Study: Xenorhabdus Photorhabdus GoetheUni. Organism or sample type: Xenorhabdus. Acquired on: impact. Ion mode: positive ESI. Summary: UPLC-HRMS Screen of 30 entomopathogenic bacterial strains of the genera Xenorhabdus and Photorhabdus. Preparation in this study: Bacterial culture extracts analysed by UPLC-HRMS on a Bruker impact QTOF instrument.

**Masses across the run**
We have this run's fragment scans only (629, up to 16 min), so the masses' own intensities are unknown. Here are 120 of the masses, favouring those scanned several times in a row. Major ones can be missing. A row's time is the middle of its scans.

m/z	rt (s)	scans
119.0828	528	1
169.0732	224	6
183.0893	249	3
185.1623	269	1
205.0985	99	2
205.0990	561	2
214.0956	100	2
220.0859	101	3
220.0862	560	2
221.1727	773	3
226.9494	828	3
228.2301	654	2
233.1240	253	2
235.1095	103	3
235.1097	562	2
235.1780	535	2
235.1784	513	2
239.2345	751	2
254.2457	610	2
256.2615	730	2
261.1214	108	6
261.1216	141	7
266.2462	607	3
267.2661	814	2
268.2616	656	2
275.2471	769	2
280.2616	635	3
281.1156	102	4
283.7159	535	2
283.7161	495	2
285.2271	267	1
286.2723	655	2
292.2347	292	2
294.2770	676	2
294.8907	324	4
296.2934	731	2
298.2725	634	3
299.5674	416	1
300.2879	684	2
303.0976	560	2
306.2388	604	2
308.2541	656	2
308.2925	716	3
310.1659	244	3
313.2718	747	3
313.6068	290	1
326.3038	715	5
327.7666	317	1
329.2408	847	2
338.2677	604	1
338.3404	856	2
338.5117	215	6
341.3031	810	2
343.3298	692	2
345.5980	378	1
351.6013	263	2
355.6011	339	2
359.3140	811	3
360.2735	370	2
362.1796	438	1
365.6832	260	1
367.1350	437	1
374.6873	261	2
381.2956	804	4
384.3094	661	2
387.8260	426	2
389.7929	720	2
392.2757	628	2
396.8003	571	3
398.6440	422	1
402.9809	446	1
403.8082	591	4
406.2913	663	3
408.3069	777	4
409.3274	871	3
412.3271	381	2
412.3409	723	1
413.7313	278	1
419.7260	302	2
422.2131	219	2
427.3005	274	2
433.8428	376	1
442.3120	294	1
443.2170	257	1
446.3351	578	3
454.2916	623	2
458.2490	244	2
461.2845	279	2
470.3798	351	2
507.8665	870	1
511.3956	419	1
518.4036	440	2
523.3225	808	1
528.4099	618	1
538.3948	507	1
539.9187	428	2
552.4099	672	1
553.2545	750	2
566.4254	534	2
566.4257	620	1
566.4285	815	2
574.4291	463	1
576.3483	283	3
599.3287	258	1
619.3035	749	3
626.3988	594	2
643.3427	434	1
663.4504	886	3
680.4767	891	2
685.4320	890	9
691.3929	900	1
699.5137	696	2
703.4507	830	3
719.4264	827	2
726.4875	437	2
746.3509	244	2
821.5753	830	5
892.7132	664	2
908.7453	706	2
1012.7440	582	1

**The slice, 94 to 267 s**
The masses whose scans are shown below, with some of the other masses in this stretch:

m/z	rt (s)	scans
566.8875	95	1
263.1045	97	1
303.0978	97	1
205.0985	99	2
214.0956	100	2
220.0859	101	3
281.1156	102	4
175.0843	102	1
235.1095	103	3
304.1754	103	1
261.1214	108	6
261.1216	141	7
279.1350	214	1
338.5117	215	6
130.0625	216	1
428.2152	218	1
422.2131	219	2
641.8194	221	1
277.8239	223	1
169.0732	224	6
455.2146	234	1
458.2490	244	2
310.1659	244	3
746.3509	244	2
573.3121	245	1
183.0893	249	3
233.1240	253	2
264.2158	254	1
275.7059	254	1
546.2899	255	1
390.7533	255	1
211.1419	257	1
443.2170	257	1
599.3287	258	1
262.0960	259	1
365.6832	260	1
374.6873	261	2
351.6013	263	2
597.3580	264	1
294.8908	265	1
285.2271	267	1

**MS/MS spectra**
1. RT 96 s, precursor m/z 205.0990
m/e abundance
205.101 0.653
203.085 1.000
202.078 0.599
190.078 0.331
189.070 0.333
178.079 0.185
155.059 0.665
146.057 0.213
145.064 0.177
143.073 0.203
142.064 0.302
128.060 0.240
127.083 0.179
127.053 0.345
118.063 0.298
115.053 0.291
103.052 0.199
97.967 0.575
Best ion formula, uncertain: C16H13+.

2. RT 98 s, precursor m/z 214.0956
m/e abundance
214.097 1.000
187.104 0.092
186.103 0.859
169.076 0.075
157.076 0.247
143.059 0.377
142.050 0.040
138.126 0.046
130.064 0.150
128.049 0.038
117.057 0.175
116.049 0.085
Ion C12H12N3O+, likely [M+H]+ of C12H11N3O; structure open.

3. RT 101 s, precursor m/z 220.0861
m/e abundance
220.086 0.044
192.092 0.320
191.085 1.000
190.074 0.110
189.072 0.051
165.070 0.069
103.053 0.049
Neutral losses: CO to 192.092, CH2O to 190.074.

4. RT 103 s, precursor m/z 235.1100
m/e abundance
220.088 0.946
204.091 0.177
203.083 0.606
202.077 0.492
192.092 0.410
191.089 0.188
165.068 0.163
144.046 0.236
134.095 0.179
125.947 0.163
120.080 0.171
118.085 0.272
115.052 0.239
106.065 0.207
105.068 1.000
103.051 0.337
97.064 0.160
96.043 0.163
Neutral losses: CH4O to 203.083, C3H9NO2 to 144.046. Low-mass fragments fit 118.085 C5H12NO2+.

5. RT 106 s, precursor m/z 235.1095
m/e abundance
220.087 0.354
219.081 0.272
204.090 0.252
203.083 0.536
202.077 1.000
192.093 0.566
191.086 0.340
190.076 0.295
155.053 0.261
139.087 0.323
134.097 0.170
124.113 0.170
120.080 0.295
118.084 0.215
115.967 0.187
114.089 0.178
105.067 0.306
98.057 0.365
Neutral losses: CH4O to 203.083. Low-mass fragments fit 139.087 C7H11N2O+, 118.084 C5H12NO2+.

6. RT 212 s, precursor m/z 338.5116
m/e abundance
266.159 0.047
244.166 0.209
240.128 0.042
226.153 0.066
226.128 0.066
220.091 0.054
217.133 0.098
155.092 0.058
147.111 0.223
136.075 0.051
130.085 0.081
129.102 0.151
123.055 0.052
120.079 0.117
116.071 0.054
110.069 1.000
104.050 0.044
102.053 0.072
Low-mass fragments fit 116.071 C5H10NO2+, 102.053 C4H8NO2+.

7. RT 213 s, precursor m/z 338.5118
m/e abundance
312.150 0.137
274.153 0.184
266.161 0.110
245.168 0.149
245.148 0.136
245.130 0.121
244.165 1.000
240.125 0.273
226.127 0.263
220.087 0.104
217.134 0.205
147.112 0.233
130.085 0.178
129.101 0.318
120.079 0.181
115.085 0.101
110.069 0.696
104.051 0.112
Low-mass fragments fit 115.085 C5H11N2O+.

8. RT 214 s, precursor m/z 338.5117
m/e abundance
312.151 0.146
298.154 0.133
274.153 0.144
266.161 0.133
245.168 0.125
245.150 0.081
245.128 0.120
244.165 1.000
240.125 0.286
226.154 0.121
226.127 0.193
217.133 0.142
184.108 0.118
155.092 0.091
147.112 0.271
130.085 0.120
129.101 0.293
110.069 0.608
Unknown.

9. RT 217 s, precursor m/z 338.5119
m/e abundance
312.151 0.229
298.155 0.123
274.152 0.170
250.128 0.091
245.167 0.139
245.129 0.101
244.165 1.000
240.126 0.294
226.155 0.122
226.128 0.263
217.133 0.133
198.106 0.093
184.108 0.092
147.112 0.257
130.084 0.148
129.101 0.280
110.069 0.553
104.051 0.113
Unassigned.

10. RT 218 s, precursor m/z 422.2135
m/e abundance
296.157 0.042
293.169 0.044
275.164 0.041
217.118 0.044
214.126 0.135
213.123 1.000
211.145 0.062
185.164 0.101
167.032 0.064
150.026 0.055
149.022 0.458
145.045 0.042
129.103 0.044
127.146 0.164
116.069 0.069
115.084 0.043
Low-mass fragments fit 127.146 C9H19+, 116.069 C5H10NO2+.

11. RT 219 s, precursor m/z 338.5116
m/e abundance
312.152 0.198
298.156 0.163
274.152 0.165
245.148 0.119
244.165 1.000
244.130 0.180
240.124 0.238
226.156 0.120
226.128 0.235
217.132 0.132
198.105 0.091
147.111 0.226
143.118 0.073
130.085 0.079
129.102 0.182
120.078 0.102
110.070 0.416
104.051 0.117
Unknown.

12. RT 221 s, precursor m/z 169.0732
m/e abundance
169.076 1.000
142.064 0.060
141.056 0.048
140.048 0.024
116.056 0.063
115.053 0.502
[M+H]+ of C11H8N2; best candidate, uncertain: Norharman, c1ccc2c(c1)[nH]c1cnccc12.
Assigned peaks:
- 169.076 C11H9N2+ (precursor)
- 142.064 C10H8N+ loss of HCN
- 140.048 C10H6N+ loss of CH3N
- 115.053 C9H7+ loss of C2H2N2
Chance of each structure for C11H8N2 [M+H]+:
- Norharman, c1ccc2c(c1)[nH]c1cnccc12 (0.58)
- 5-Carboline, c1ccc2c(c1)[nH]c1ccncc12 (0.05)
- none of these (0.37)

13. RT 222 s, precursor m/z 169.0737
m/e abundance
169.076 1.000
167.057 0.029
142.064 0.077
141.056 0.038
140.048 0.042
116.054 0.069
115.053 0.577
[M+H]+ of C11H8N2; best candidate, uncertain: Norharman, c1ccc2c(c1)[nH]c1cnccc12.
Assigned peaks:
- 169.076 C11H9N2+ (precursor)
- 142.064 C10H8N+ loss of HCN
- 140.048 C10H6N+ loss of CH3N
- 115.053 C9H7+ loss of C2H2N2
Chance of each structure for C11H8N2 [M+H]+:
- Norharman, c1ccc2c(c1)[nH]c1cnccc12 (0.59)
- 5-Carboline, c1ccc2c(c1)[nH]c1ccncc12 (0.05)
- none of these (0.36)

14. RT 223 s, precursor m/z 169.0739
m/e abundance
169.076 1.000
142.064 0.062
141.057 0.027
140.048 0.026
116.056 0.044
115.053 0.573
[M+H]+ of C11H8N2; best candidate, uncertain: Norharman, c1ccc2c(c1)[nH]c1cnccc12.
Assigned peaks:
- 169.076 C11H9N2+ (precursor)
- 142.064 C10H8N+ loss of HCN
- 140.048 C10H6N+ loss of CH3N
- 115.053 C9H7+ loss of C2H2N2
Chance of each structure for C11H8N2 [M+H]+:
- Norharman, c1ccc2c(c1)[nH]c1cnccc12 (0.58)
- 5-Carboline, c1ccc2c(c1)[nH]c1ccncc12 (0.05)
- none of these (0.37)

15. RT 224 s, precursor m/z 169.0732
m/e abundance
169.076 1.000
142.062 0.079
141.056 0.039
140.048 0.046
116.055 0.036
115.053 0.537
[M+H]+ of C11H8N2; best candidate, uncertain: Norharman, c1ccc2c(c1)[nH]c1cnccc12.
Assigned peaks:
- 169.076 C11H9N2+ (precursor)
- 142.062 C10H8N+ loss of HCN
- 140.048 C10H6N+ loss of CH3N
- 115.053 C9H7+ loss of C2H2N2
Chance of each structure for C11H8N2 [M+H]+:
- Norharman, c1ccc2c(c1)[nH]c1cnccc12 (0.59)
- 5-Carboline, c1ccc2c(c1)[nH]c1ccncc12 (0.05)
- none of these (0.36)

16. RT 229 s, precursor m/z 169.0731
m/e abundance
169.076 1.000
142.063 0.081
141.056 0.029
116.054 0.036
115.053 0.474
[M+H]+ of C11H8N2; best candidate, uncertain: Norharman, c1ccc2c(c1)[nH]c1cnccc12.
Assigned peaks:
- 169.076 C11H9N2+ (precursor)
- 142.063 C10H8N+ loss of HCN
- 115.053 C9H7+ loss of C2H2N2
Chance of each structure for C11H8N2 [M+H]+:
- Norharman, c1ccc2c(c1)[nH]c1cnccc12 (0.59)
- 5-Carboline, c1ccc2c(c1)[nH]c1ccncc12 (0.05)
- none of these (0.36)

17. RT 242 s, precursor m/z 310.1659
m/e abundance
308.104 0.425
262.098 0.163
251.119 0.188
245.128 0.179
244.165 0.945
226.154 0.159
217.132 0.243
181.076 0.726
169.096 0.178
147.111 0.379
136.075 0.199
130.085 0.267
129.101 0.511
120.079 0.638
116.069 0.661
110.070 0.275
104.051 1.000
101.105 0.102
Low-mass fragments fit 116.069 C5H10NO2+, 101.105 C5H13N2+.

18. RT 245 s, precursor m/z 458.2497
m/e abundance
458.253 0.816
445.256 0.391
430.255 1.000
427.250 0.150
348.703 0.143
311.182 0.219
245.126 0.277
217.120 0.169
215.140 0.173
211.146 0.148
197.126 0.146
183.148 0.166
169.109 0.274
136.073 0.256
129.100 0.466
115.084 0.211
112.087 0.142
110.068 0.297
Neutral losses: CO to 430.255. Low-mass fragments fit 115.084 C5H11N2O+.

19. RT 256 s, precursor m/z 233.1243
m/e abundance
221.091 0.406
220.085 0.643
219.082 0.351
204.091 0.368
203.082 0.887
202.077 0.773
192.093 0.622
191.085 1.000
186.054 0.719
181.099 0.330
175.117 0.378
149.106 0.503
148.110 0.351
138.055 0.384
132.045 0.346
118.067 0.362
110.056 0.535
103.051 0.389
Best ion formula, uncertain: C11H18N2NaO2+. This ion alone may not settle the call. Some main peaks are unassigned, so the spectrum may be mixed.

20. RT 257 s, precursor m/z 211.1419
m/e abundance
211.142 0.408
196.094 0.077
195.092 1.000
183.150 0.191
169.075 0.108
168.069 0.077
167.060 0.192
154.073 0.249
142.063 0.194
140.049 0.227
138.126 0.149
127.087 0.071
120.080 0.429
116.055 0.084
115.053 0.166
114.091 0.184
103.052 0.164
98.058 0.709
Best ion formula, uncertain: C11H19N2O2+. This scan alone may not settle the call.
Assigned peaks:
- 211.142 C11H19N2O2+ (precursor)
- 183.150 C10H19N2O+ loss of CO
- 138.126 C9H16N+ loss of C2H3NO2
- 120.080 C8H10N+ loss of C3H9NO2
- 115.053 C9H7+
- 114.091 C6H12NO+ loss of C5H7NO
- 103.052 C8H7+
- 98.058 C5H8NO+

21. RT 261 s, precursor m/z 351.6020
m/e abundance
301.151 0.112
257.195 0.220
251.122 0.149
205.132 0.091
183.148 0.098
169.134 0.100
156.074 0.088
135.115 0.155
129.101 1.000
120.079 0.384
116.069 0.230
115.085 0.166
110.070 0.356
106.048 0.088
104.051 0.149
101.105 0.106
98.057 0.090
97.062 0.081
Low-mass fragments fit 116.069 C5H10NO2+, 115.085 C5H11N2O+, 106.048 C3H8NO3+, 101.105 C5H13N2+.

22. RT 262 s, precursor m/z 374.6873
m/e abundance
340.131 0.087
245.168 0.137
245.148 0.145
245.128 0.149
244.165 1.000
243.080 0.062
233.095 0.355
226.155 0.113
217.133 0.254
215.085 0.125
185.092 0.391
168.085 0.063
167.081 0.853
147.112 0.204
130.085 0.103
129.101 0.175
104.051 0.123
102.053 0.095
Low-mass fragments fit 102.053 C4H8NO2+.

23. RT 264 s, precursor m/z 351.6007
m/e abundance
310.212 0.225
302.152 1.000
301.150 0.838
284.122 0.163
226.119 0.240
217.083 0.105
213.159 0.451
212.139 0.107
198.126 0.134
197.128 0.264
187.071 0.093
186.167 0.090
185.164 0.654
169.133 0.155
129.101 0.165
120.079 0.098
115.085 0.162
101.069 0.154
Low-mass fragments fit 115.085 C5H11N2O+, 101.069 C4H9N2O+.

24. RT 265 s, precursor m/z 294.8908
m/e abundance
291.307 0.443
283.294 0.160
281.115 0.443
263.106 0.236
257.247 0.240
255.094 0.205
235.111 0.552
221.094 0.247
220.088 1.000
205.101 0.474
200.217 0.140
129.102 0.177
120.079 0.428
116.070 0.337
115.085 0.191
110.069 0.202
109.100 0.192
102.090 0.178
Unassigned.

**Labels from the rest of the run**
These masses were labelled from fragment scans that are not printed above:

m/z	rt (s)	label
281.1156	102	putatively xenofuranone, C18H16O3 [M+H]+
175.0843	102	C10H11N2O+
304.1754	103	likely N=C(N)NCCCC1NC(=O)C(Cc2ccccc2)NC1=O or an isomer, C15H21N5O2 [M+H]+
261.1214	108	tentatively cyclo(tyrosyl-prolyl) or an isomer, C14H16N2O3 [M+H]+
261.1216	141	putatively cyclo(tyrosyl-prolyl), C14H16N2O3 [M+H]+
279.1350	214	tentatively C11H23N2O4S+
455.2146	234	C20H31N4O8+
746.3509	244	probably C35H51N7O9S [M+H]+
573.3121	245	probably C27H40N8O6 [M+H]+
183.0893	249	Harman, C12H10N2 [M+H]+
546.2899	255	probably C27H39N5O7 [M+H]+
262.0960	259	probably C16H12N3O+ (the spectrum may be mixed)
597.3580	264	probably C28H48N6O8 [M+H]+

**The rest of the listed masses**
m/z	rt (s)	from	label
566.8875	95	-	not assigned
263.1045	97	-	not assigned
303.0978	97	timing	probably [M+Na]+ of the molecule that gives 281.1156 (putatively xenofuranone)
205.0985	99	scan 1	tentatively C16H13+
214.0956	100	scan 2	probably C12H11N3O [M+H]+
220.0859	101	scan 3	not assigned
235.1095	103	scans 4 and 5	not assigned
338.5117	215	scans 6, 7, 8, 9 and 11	not assigned
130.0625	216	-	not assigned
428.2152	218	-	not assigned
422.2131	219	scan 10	not assigned
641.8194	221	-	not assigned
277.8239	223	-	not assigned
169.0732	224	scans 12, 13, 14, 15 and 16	tentatively Norharman, C11H8N2 [M+H]+
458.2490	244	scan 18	not assigned
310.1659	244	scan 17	not assigned
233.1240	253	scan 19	tentatively C11H18N2NaO2+ (the spectrum may be mixed)
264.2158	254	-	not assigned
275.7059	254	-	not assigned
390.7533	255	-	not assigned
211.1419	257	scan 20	tentatively C11H19N2O2+
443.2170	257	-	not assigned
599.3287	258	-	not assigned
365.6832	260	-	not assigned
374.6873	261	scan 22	not assigned
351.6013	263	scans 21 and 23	not assigned
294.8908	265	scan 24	not assigned
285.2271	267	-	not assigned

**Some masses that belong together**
- At 102 s, 2 masses probably come from one molecule, putatively xenofuranone (C18H16O3): 281.1156 [M+H]+ and 303.0978 [M+Na]+.